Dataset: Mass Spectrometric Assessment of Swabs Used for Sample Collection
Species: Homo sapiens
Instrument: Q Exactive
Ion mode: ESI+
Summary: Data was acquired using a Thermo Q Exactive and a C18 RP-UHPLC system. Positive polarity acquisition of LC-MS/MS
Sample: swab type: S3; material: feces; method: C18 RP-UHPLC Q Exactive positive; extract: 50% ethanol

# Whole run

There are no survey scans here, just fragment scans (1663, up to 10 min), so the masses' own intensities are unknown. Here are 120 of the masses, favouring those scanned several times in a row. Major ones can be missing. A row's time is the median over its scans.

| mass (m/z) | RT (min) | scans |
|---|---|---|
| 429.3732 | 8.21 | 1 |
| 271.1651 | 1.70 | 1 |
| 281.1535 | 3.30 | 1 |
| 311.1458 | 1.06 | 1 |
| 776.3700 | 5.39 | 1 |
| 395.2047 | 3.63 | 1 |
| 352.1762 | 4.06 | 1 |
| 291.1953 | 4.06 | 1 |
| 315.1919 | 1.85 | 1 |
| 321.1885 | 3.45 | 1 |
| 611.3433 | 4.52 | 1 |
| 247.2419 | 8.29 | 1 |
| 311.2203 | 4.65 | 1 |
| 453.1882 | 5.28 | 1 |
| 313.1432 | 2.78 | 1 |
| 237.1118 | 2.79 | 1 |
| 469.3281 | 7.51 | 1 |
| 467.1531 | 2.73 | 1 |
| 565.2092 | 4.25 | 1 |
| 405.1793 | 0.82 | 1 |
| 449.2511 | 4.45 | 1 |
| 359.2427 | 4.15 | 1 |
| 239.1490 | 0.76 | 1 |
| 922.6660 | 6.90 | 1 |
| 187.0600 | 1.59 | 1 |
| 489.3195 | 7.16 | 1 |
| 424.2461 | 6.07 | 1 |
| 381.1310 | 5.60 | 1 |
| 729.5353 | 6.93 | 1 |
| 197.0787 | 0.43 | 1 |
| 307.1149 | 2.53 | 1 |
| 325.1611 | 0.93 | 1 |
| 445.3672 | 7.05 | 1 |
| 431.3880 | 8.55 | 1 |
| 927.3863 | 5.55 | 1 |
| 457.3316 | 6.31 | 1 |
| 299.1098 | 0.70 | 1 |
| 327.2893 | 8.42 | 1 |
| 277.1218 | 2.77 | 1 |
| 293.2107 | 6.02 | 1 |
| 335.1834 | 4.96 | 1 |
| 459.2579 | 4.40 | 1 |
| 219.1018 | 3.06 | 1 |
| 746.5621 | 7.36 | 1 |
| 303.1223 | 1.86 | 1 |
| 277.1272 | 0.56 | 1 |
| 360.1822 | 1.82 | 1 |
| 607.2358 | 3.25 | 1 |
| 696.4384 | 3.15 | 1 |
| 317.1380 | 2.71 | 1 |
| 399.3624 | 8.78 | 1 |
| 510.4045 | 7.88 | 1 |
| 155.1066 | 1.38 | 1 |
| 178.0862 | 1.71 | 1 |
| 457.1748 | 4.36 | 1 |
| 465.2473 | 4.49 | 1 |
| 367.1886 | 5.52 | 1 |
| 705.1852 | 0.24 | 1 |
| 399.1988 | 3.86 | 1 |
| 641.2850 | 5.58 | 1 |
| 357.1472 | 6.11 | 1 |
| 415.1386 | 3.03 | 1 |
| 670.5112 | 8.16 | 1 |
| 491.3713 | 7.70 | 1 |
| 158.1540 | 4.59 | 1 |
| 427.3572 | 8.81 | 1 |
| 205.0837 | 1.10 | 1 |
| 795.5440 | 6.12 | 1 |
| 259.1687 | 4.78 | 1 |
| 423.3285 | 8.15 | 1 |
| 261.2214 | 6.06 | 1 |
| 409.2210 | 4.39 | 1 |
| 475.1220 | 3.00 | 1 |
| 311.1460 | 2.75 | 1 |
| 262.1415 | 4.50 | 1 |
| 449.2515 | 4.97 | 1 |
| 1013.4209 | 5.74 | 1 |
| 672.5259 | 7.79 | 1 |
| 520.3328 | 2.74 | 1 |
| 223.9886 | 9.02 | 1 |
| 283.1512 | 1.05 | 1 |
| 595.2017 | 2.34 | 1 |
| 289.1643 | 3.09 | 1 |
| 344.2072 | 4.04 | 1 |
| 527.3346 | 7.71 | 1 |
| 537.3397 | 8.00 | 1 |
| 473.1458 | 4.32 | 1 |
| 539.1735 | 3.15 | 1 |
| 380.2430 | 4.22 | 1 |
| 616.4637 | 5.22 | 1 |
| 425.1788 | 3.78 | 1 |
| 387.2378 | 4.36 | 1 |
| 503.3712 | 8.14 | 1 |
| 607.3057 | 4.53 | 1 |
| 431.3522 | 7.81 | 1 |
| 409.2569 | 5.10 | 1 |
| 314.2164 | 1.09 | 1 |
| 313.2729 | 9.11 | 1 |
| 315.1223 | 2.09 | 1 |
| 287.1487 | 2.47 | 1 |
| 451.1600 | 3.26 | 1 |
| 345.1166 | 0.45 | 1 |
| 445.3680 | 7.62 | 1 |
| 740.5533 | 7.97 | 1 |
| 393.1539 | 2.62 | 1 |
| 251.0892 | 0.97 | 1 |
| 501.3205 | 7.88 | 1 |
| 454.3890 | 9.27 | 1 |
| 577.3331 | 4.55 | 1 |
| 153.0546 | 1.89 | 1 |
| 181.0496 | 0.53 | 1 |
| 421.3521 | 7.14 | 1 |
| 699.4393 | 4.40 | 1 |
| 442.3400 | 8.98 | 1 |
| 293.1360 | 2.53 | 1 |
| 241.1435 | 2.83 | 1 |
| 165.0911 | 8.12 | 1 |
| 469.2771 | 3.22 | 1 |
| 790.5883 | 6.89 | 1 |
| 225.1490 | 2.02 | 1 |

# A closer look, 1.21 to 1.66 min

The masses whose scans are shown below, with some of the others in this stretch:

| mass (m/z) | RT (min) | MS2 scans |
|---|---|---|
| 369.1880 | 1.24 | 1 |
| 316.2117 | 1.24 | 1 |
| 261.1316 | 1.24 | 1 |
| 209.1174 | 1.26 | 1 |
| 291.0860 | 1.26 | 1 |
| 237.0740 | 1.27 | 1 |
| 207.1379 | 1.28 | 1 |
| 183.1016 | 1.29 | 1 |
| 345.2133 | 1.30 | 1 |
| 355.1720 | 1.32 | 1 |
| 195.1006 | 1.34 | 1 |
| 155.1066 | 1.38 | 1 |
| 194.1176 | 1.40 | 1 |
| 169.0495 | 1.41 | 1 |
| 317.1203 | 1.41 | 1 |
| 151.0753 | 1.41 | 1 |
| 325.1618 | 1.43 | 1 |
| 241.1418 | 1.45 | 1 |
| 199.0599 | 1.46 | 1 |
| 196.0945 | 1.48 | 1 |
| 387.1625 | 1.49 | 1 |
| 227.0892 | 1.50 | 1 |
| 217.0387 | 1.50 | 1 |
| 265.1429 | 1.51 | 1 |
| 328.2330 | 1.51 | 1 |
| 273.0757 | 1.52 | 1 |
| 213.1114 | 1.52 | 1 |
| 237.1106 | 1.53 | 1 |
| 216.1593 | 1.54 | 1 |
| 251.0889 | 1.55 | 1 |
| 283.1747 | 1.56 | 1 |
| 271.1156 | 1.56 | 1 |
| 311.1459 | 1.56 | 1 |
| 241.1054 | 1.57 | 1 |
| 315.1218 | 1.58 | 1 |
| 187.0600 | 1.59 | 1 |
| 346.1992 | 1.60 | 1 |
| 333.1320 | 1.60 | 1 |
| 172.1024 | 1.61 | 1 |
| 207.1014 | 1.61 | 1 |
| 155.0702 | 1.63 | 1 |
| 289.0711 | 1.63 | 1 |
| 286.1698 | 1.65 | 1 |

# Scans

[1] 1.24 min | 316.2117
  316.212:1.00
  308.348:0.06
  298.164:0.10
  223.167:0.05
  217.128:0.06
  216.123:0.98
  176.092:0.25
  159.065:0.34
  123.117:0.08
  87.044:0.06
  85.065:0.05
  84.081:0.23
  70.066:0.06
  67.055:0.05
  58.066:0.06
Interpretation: [M+H]+ of C16H29NO5; best candidate, uncertain: COC(=O)CCC(=O)OCCN1C(C)(C)CC(O)CC1(C)C.
Fragment ions:
58.066 C3H8N+
67.055 C5H7+
70.066 C4H8N+
84.081 C5H10N+
85.065 C5H9O+
87.044 C4H7O2+
123.117 C9H15+ (loss of C7H15NO5)
159.065 C7H11O4+ (loss of C9H19NO)
176.092 C7H14NO4+ (loss of C9H16O)
216.123 C10H18NO4+ (loss of C6H12O)
316.212 C16H30NO5+ (precursor)
Candidates for C16H29NO5 [M+H]+, with the chance of each:
62% COC(=O)CCC(=O)OCCN1C(C)(C)CC(O)CC1(C)C
6% C=C(CC(=O)OC)OOCCN1C(C)(C)CC(O)CC1(C)C
3% COC(=O)CCC(=O)OCCN1C(C)(C)CCC(O)C1(C)C
29% other

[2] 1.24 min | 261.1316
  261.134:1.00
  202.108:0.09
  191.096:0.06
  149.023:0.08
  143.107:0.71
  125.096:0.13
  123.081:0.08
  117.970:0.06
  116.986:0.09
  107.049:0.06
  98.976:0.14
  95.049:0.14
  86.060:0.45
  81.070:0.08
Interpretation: By mass alone: 143.107 C8H15O2+, 125.096 C8H13O+, 123.081 C8H11O+, 107.049 C7H7O+, 95.049 C6H7O+, 86.060 C4H8NO+, 81.070 C6H9+.

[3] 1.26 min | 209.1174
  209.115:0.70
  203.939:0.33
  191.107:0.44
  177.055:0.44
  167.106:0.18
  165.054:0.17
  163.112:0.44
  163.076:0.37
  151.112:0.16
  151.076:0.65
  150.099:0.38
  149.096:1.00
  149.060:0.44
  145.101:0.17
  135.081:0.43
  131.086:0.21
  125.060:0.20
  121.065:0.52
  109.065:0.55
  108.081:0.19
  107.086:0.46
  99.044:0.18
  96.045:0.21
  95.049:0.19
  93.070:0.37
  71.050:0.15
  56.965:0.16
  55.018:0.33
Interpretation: The ion is C12H17O3+.
Fragment ions:
55.018 C3H3O+ (loss of C9H14O2)
71.050 C4H7O+ (loss of C8H10O2)
93.070 C7H9+ (loss of C5H8O3)
95.049 C6H7O+ (loss of C6H10O2)
99.044 C5H7O2+ (loss of C7H10O)
107.086 C8H11+ (loss of C4H6O3)
109.065 C7H9O+ (loss of C5H8O2)
121.065 C8H9O+ (loss of C4H8O2)
125.060 C7H9O2+ (loss of C5H8O)
131.086 C10H11+ (loss of C2H6O3)
135.081 C9H11O+ (loss of C3H6O2)
145.101 C11H13+ (loss of CH2O2 + H2O)
149.060 C9H9O2+ (loss of C3H8O)
149.096 C10H13O+ (loss of C2H4O2)
151.076 C9H11O2+ (loss of C3H6O)
151.112 C10H15O+ (loss of C2H2O2)
163.076 C10H11O2+ (loss of C2H6O)
163.112 C11H15O+ (loss of CH2O2)
165.054 C9H9O3+ (loss of C3H8)
167.106 C10H15O2+ (loss of C2H2O)
191.107 C12H15O2+ (loss of H2O)
209.115 C12H17O3+ (precursor)

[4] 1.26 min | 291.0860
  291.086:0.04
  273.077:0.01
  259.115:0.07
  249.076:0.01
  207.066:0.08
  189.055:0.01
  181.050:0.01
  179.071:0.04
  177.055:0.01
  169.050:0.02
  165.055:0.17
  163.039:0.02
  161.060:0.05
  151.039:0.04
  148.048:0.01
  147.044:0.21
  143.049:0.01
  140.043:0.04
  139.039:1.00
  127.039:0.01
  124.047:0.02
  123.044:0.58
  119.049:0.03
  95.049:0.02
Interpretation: [M+H]+, C15H14O6, Oc1cc(O)c2c(c1)OC(c1ccc(O)c(O)c1)C(O)C2, epicatechin [level 2] The isomer 3`,4,4`,5,7-Pentahydroxyflavan (Oc1cc(O)c2c(c1)OC(c1ccc(O)c(O)c1)CC2O) fits about as well.
Fragment ions:
95.049 C6H7O+ (loss of C9H8O5)
119.049 C8H7O+ (loss of C7H8O5)
123.044 C7H7O2+ (loss of C8H8O4)
139.039 C7H7O3+ (loss of C8H8O3)
147.044 C9H7O2+ (loss of C6H8O4)
151.039 C8H7O3+ (loss of C7H8O3)
161.060 C10H9O2+ (loss of C5H6O4)
163.039 C9H7O3+ (loss of C6H8O3)
165.055 C9H9O3+ (loss of C6H6O3)
169.050 C8H9O4+ (loss of C7H6O2)
179.071 C10H11O3+ (loss of C5H4O3)
181.050 C9H9O4+ (loss of C6H6O2)
189.055 C11H9O3+ (loss of C4H6O3)
207.066 C11H11O4+ (loss of C4H4O2)
249.076 C13H13O5+ (loss of C2H2O)
291.086 C15H15O6+ (precursor)

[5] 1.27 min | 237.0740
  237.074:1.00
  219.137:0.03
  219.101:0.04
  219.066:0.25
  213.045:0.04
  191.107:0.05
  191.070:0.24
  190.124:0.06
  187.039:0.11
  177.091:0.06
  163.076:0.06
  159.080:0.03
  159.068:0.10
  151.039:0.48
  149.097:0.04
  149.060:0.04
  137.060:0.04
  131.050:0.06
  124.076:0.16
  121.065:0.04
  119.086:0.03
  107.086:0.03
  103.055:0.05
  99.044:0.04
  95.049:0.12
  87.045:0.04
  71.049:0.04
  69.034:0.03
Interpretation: Neutral losses: CH2O2 to 191.070. By mass alone: 121.065 C8H9O+, 107.086 C8H11+, 99.044 C5H7O2+, 95.049 C6H7O+, 87.045 C4H7O2+, 71.049 C4H7O+, 69.034 C4H5O+.

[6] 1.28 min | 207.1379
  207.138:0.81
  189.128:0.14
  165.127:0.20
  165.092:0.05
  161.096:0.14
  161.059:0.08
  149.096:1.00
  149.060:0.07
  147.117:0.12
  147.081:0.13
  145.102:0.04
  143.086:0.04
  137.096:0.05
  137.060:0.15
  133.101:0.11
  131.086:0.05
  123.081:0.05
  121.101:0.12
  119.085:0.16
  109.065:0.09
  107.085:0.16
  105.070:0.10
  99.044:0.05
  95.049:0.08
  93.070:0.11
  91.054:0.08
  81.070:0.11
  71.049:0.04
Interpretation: Ion C13H19O2+, likely [M+H]+ of C13H18O2; structure open.
Fragment ions:
81.070 C6H9+ (loss of C7H10O2)
91.054 C7H7+ (loss of C6H12O2)
93.070 C7H9+ (loss of C6H10O2)
95.049 C6H7O+ (loss of C7H12O)
99.044 C5H7O2+ (loss of C8H12)
105.070 C8H9+ (loss of C5H10O2)
107.085 C8H11+ (loss of C5H8O2)
109.065 C7H9O+ (loss of C6H10O)
119.085 C9H11+ (loss of C4H8O2)
121.101 C9H13+ (loss of C4H6O2)
123.081 C8H11O+ (loss of C5H8O)
131.086 C10H11+ (loss of C3H8O2)
133.101 C10H13+ (loss of C3H6O2)
137.060 C8H9O2+ (loss of C5H10)
137.096 C9H13O+ (loss of C4H6O)
143.086 C11H11+
145.102 C11H13+ (loss of C2H6O2)
147.081 C10H11O+ (loss of C3H8O)
147.117 C11H15+ (loss of C2H4O2)
149.060 C9H9O2+ (loss of C4H10)
149.096 C10H13O+ (loss of C3H6O)
161.096 C11H13O+ (loss of C2H6O)
165.092 C10H13O2+ (loss of C3H6)
165.127 C11H17O+ (loss of C2H2O)
189.128 C13H17O+ (loss of H2O)
207.138 C13H19O2+ (precursor)
Candidates for C13H18O2 [M+H]+, with the chance of each:
7% 4-Oxo-b-ionone, CC(=O)C=CC1=C(C)C(=O)CCC1(C)C
6% CC1=CCC2(O1)C(C)=CC(=O)CC2(C)C
5% 3,5,5-trimethyl-4-[(E)-3-oxobut-1-enyl]cyclohex-3-en-1-one, CC(=O)C=CC1=C(C)CC(=O)CC1(C)C
82% other

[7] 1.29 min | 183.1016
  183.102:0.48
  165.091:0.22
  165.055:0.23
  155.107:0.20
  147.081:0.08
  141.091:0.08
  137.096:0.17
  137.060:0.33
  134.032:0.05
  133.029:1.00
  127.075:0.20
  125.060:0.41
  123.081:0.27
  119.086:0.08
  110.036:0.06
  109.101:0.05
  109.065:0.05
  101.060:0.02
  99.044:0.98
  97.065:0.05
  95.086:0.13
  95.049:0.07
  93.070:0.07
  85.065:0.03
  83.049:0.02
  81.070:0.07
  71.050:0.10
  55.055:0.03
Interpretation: Ion C10H15O3+, likely [M+H]+ of C10H14O3; structure open.
Fragment ions:
71.050 C4H7O+ (loss of C6H8O2)
81.070 C6H9+ (loss of C4H6O3)
93.070 C7H9+ (loss of C3H6O3)
95.049 C6H7O+ (loss of C4H8O2)
95.086 C7H11+ (loss of C3H4O3)
97.065 C6H9O+ (loss of C4H6O2)
99.044 C5H7O2+ (loss of C5H8O)
109.065 C7H9O+ (loss of C3H6O2)
109.101 C8H13+ (loss of C2H2O3)
119.086 C9H11+ (loss of CH2O2 + H2O)
123.081 C8H11O+ (loss of C2H4O2)
125.060 C7H9O2+ (loss of C3H6O)
127.075 C7H11O2+ (loss of C3H4O)
137.060 C8H9O2+ (loss of C2H6O)
137.096 C9H13O+ (loss of CH2O2)
141.091 C8H13O2+ (loss of C2H2O)
147.081 C10H11O+ (loss of 2 H2O)
155.107 C9H15O2+ (loss of CO)
165.091 C10H13O2+ (loss of H2O)
183.102 C10H15O3+ (precursor)

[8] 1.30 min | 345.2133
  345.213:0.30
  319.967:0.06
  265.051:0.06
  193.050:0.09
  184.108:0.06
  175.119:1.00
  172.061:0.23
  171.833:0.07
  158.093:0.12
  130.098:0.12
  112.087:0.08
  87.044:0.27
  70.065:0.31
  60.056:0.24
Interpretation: Best ion formula, uncertain: C15H29N4O5+.
Fragment ions:
70.065 C4H8N+
87.044 C4H7O2+
112.087 C5H10N3+
130.098 C5H12N3O+
158.093 C6H12N3O2+ (loss of C9H17NO3)
172.061 C7H10NO4+ (loss of C8H19N3O)
175.119 C6H15N4O2+ (loss of C9H14O3)
184.108 C8H14N3O2+ (loss of C7H15NO3)
345.213 C15H29N4O5+ (precursor)
Candidates for C15H28N4O5 [M+H]+, with the chance of each:
14% N=C(N)NCCCC(NC(=O)CCCCCCCC(=O)O)C(=O)O (in silico)
86% other

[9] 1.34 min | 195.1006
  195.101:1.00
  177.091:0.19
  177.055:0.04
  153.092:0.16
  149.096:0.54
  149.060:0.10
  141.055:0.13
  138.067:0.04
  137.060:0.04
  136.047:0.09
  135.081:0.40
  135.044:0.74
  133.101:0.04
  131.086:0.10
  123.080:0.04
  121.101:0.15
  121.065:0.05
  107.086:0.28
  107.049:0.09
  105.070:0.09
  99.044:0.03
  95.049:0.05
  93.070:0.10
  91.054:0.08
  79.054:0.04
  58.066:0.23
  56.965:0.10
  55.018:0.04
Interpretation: Ion C11H15O3+, likely [M+H]+ of C11H14O3; structure open.
Fragment ions:
55.018 C3H3O+ (loss of C8H12O2)
79.054 C6H7+ (loss of C5H8O3)
91.054 C7H7+ (loss of C4H8O3)
93.070 C7H9+ (loss of C4H6O3)
95.049 C6H7O+ (loss of C5H8O2)
99.044 C5H7O2+ (loss of C6H8O)
105.070 C8H9+ (loss of C3H6O3)
107.049 C7H7O+ (loss of C4H8O2)
107.086 C8H11+ (loss of C3H4O3)
121.065 C8H9O+ (loss of C3H6O2)
121.101 C9H13+ (loss of C2H2O3)
123.080 C8H11O+ (loss of C3H4O2)
131.086 C10H11+ (loss of CH2O2 + H2O)
133.101 C10H13+ (loss of CH2O3)
135.044 C8H7O2+ (loss of C3H8O)
135.081 C9H11O+ (loss of C2H4O2)
137.060 C8H9O2+ (loss of C3H6O)
141.055 C7H9O3+ (loss of C4H6)
149.060 C9H9O2+ (loss of C2H6O)
149.096 C10H13O+ (loss of CH2O2)
153.092 C9H13O2+ (loss of C2H2O)
177.091 C11H13O2+ (loss of H2O)
195.101 C11H15O3+ (precursor)

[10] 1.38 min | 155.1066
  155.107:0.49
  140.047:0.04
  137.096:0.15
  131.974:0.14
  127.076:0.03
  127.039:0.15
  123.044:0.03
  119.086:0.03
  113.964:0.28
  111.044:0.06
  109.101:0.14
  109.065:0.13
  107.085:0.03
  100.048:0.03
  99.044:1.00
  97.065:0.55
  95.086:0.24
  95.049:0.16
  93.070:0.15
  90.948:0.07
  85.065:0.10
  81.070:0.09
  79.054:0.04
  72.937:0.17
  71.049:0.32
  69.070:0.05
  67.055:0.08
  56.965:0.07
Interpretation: Ion C9H15O2+, likely [M+H]+ of C9H14O2; structure open.
Fragment ions:
67.055 C5H7+ (loss of C4H8O2)
69.070 C5H9+ (loss of C4H6O2)
71.049 C4H7O+ (loss of C5H8O)
81.070 C6H9+ (loss of C3H6O2)
85.065 C5H9O+ (loss of C4H6O)
93.070 C7H9+ (loss of C2H6O2)
95.049 C6H7O+ (loss of C3H8O)
95.086 C7H11+ (loss of C2H4O2)
97.065 C6H9O+ (loss of C3H6O)
99.044 C5H7O2+ (loss of C4H8)
109.065 C7H9O+ (loss of C2H6O)
109.101 C8H13+ (loss of CH2O2)
111.044 C6H7O2+ (loss of C3H8)
137.096 C9H13O+ (loss of H2O)
155.107 C9H15O2+ (precursor)

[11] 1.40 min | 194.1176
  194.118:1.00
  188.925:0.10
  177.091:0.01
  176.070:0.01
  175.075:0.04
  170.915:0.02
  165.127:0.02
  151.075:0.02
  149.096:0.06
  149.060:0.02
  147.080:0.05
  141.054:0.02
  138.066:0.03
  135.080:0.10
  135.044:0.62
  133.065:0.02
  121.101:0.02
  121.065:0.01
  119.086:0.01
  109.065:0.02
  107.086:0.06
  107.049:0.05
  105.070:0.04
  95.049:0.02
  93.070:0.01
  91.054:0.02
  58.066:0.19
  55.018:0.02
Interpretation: The ion is C11H16NO2+.
Fragment ions:
58.066 C3H8N+ (loss of C8H8O2)
105.070 C8H9+ (loss of C3H7NO2)
107.049 C7H7O+ (loss of C4H9NO)
107.086 C8H11+ (loss of C3H5NO2)
135.044 C8H7O2+ (loss of C3H9N)
135.080 C9H11O+ (loss of C2H5NO)
147.080 C10H11O+ (loss of CH5NO)
149.096 C10H13O+ (loss of CH3NO)
194.118 C11H16NO2+ (precursor)

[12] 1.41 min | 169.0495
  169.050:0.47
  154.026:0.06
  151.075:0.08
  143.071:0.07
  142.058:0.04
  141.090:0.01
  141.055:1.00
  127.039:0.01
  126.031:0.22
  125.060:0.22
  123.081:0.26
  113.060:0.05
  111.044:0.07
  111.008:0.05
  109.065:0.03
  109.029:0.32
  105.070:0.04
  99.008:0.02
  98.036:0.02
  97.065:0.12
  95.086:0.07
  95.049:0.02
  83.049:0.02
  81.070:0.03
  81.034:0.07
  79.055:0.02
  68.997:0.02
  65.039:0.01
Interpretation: Ion C8H9O4+, likely [M+H]+ of C8H8O4; structure open.
Fragment ions:
81.034 C5H5O+ (loss of C3H4O3)
97.065 C6H9O+ (loss of C2O3)
109.029 C6H5O2+ (loss of C2H4O2)
111.008 C5H3O3+ (loss of C3H6O)
111.044 C6H7O2+ (loss of C2H2O2)
113.060 C6H9O2+ (loss of C2O2)
125.060 C7H9O2+ (loss of CO2)
126.031 C6H6O3+•
141.055 C7H9O3+ (loss of CO)
169.050 C8H9O4+ (precursor)
Candidates for C8H8O4 [M+H]+, with the chance of each:
18% 2,6-Dimethoxyquinone, COC1=CC(=O)C=C(OC)C1=O
14% 2,5-Dimethoxy-1,4-benzoquinone, COC1=CC(=O)C(OC)=CC1=O
5% 4,5-dimethoxycyclohexa-3,5-diene-1,2-dione, COC1=CC(=O)C(=O)C=C1OC
4% 3,5-dimethoxycyclohexa-3,5-diene-1,2-dione, COC1=CC(=O)C(=O)C(OC)=C1
59% other

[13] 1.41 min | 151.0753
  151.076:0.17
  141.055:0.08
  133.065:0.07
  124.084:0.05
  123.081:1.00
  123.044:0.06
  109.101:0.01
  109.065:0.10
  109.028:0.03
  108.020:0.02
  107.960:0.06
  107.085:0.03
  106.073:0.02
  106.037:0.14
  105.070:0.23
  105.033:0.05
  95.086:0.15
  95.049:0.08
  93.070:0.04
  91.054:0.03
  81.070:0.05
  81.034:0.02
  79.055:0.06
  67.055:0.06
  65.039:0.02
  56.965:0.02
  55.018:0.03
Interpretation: The ion is C9H11O2+.
Fragment ions:
67.055 C5H7+ (loss of C4H4O2)
79.055 C6H7+ (loss of C3H4O2)
81.070 C6H9+ (loss of C3H2O2)
95.049 C6H7O+ (loss of C3H4O)
95.086 C7H11+ (loss of C2O2)
105.033 C7H5O+ (loss of C2H6O)
105.070 C8H9+ (loss of CH2O2)
109.065 C7H9O+ (loss of C2H2O)
123.044 C7H7O2+ (loss of C2H4)
123.081 C8H11O+ (loss of CO)
133.065 C9H9O+ (loss of H2O)
151.076 C9H11O2+ (precursor)

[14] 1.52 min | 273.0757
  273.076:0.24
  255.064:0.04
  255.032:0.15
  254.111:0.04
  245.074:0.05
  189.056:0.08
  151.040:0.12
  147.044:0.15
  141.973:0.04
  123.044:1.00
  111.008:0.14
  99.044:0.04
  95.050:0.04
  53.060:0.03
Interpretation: The ion is C15H13O5+.
Fragment ions:
111.008 C5H3O3+ (loss of C10H10O2)
123.044 C7H7O2+ (loss of C8H6O3)
147.044 C9H7O2+ (loss of C6H6O3)
151.040 C8H7O3+ (loss of C7H6O2)
189.056 C11H9O3+ (loss of C4H4O2)
273.076 C15H13O5+ (precursor)

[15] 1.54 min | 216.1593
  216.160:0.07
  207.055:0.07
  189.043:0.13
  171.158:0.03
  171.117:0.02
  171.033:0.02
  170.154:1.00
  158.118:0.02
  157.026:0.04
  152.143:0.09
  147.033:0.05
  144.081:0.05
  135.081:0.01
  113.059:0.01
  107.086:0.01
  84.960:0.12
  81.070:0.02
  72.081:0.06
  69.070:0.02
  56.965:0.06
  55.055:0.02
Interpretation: Ion C11H22NO3+, likely [M+H]+ of C11H21NO3; structure open. Class: Carboxylic acids and derivatives.
Fragment ions:
72.081 C4H10N+ (loss of C7H12O3)
152.143 C10H18N+ (loss of CH2O2 + H2O)
170.154 C10H20NO+ (loss of CH2O2)
216.160 C11H22NO3+ (precursor)

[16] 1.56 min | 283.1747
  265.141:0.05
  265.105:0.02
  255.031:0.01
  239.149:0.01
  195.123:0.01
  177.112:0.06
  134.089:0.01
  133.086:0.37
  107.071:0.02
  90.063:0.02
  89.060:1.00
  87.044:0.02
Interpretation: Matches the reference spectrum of Hexaethylene glycol. Formula C12H26O7, ion [M+H]+, structure OCCOCCOCCOCCOCCOCCO. Class: Organic oxygen compounds > Organooxygen compounds.
Fragment ions:
87.044 C4H7O2+
89.060 C4H9O2+ (piece *CCOCCO)
133.086 C6H13O3+ (piece *CCOCCOCCO)
177.112 C8H17O4+ (piece *CCOCCOCCOCCO)
195.123 C8H19O5+ (piece *OCCOCCOCCOCCO)
239.149 C10H23O6+ (loss of C2H4O)

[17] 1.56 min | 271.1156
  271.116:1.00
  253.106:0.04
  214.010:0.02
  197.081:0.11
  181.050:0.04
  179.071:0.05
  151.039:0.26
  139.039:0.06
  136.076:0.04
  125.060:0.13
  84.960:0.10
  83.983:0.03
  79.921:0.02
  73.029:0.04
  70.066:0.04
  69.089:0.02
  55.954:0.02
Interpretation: Neutral losses: H2O to 253.106. By mass alone: 136.076 C8H10NO+, 73.029 C3H5O2+, 70.066 C4H8N+. Often a marker: 136.076 (tyrosine immonium), 70.066 (proline immonium); isomers are possible.

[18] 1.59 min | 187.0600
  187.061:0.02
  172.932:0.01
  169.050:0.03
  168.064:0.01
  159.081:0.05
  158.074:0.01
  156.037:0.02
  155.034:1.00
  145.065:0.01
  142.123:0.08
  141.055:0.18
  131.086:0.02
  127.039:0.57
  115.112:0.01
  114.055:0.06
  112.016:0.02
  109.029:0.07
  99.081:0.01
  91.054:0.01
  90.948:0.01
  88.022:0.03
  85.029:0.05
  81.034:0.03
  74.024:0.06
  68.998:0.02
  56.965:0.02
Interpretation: Ion C8H11O5+, likely [M+H]+ of C8H10O5; structure open.
Fragment ions:
85.029 C4H5O2+ (loss of C4H6O3)
109.029 C6H5O2+ (loss of C2H6O3)
127.039 C6H7O3+ (loss of C2H4O2)
141.055 C7H9O3+ (loss of CH2O2)
155.034 C7H7O4+ (loss of CH4O)
187.061 C8H11O5+ (precursor)
Candidates for C8H10O5 [M+H]+, with the chance of each:
8% 5,6-dimethoxybenzene-1,2,4-triol, COc1c(O)cc(O)c(O)c1OC
7% 3,6-dimethoxybenzene-1,2,4-triol, COc1cc(O)c(OC)c(O)c1O (in silico)
4% 2,4-dimethoxybenzene-1,3,5-triol, COc1c(O)cc(O)c(OC)c1O
4% 4R-Talactone B, COC(=O)CC1=C(O)C(=O)OC1C
77% other

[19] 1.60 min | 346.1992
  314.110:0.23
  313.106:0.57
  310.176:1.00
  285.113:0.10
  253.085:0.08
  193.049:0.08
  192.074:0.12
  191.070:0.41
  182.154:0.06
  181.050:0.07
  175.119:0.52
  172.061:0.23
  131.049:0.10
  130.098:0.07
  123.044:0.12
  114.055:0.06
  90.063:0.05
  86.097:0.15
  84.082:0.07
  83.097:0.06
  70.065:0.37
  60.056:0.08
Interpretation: By mass alone: 130.098 C5H12N3O+, 123.044 C7H7O2+, 114.055 C5H8NO2+, 86.097 C5H12N+, 84.082 C5H10N+, 70.065 C4H8N+. Often a marker: 70.065 (proline immonium); isomers are possible.

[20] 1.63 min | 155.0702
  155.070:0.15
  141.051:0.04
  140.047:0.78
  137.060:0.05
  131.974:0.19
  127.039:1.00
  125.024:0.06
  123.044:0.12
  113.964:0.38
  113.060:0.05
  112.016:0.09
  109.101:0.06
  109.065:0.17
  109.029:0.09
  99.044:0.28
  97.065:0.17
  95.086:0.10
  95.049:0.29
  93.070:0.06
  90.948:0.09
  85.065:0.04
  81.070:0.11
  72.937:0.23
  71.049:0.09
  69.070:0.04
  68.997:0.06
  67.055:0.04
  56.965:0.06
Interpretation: Ion C8H11O3+, likely [M+H]+ of C8H10O3; structure open. Class: Phenols.
Fragment ions:
67.055 C5H7+ (loss of C3H4O3)
68.997 C3HO2+ (loss of C5H10O)
69.070 C5H9+ (loss of C3H2O3)
71.049 C4H7O+ (loss of C4H4O2)
81.070 C6H9+ (loss of C2H2O3)
85.065 C5H9O+ (loss of C3H2O2)
93.070 C7H9+ (loss of CH2O3)
95.049 C6H7O+ (loss of C2H4O2)
97.065 C6H9O+ (loss of C2H2O2)
99.044 C5H7O2+ (loss of C3H4O)
109.029 C6H5O2+ (loss of C2H6O)
109.065 C7H9O+ (loss of CH2O2)
113.060 C6H9O2+ (loss of C2H2O)
123.044 C7H7O2+ (loss of CH4O)
125.024 C6H5O3+ (loss of C2H6)
127.039 C6H7O3+ (loss of C2H4)
137.060 C8H9O2+ (loss of H2O)
140.047 C7H8O3+•
155.070 C8H11O3+ (precursor)
Candidates for C8H10O3 [M+H]+, with the chance of each:
23% Syringol, COc1cccc(OC)c1O
6% 2,5-Dimethoxyphenol, COc1ccc(OC)c(O)c1
4% 2,4-Dimethoxyphenol, COc1ccc(O)c(OC)c1
67% other

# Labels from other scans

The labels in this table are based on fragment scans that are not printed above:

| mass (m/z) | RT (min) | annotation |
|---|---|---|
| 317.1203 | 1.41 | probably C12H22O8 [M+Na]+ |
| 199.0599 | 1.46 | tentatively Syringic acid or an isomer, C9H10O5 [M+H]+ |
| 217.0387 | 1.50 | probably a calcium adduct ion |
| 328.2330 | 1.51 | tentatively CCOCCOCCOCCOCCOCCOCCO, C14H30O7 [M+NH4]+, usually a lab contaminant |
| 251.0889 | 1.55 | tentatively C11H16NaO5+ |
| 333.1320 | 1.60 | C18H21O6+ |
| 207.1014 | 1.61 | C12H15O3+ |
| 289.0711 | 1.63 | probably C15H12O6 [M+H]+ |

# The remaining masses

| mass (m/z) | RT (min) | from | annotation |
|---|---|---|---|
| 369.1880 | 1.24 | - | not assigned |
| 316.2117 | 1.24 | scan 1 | tentatively COC(=O)CCC(=O)OCCN1C(C)(C)CC(O)CC1(C)C, C16H29NO5 [M+H]+, usually a lab contaminant |
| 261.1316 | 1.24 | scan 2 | not assigned |
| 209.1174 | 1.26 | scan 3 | C12H17O3+ |
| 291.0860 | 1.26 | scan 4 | putatively epicatechin or an isomer, C15H14O6 [M+H]+ |
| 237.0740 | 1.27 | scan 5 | not assigned |
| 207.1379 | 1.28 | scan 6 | probably C13H18O2 [M+H]+ |
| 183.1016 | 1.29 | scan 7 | probably C10H14O3 [M+H]+ |
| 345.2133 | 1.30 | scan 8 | tentatively C15H29N4O5+ |
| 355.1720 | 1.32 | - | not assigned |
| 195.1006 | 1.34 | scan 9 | probably C11H14O3 [M+H]+ |
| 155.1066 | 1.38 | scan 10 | probably C9H14O2 [M+H]+ |
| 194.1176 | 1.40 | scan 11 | C11H16NO2+ |
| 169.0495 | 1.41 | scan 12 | probably C8H8O4 [M+H]+ |
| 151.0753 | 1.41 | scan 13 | C9H11O2+ |
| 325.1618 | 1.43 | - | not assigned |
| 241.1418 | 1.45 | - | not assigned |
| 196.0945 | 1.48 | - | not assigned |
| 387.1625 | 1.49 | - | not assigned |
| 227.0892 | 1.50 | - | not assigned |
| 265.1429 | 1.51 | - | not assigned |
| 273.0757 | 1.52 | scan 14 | C15H13O5+ |
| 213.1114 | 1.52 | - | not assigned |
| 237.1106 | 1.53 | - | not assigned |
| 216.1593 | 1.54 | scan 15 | probably C11H21NO3 [M+H]+ |
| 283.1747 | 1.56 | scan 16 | putatively Hexaethylene glycol, C12H26O7 [M+H]+, usually a lab contaminant |
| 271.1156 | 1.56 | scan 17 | not assigned |
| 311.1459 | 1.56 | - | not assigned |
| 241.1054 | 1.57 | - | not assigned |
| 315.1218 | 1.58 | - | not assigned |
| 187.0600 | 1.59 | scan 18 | probably C8H10O5 [M+H]+ |
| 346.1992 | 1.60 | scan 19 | not assigned |
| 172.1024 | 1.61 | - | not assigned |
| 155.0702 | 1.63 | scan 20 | probably C8H10O3 [M+H]+ |
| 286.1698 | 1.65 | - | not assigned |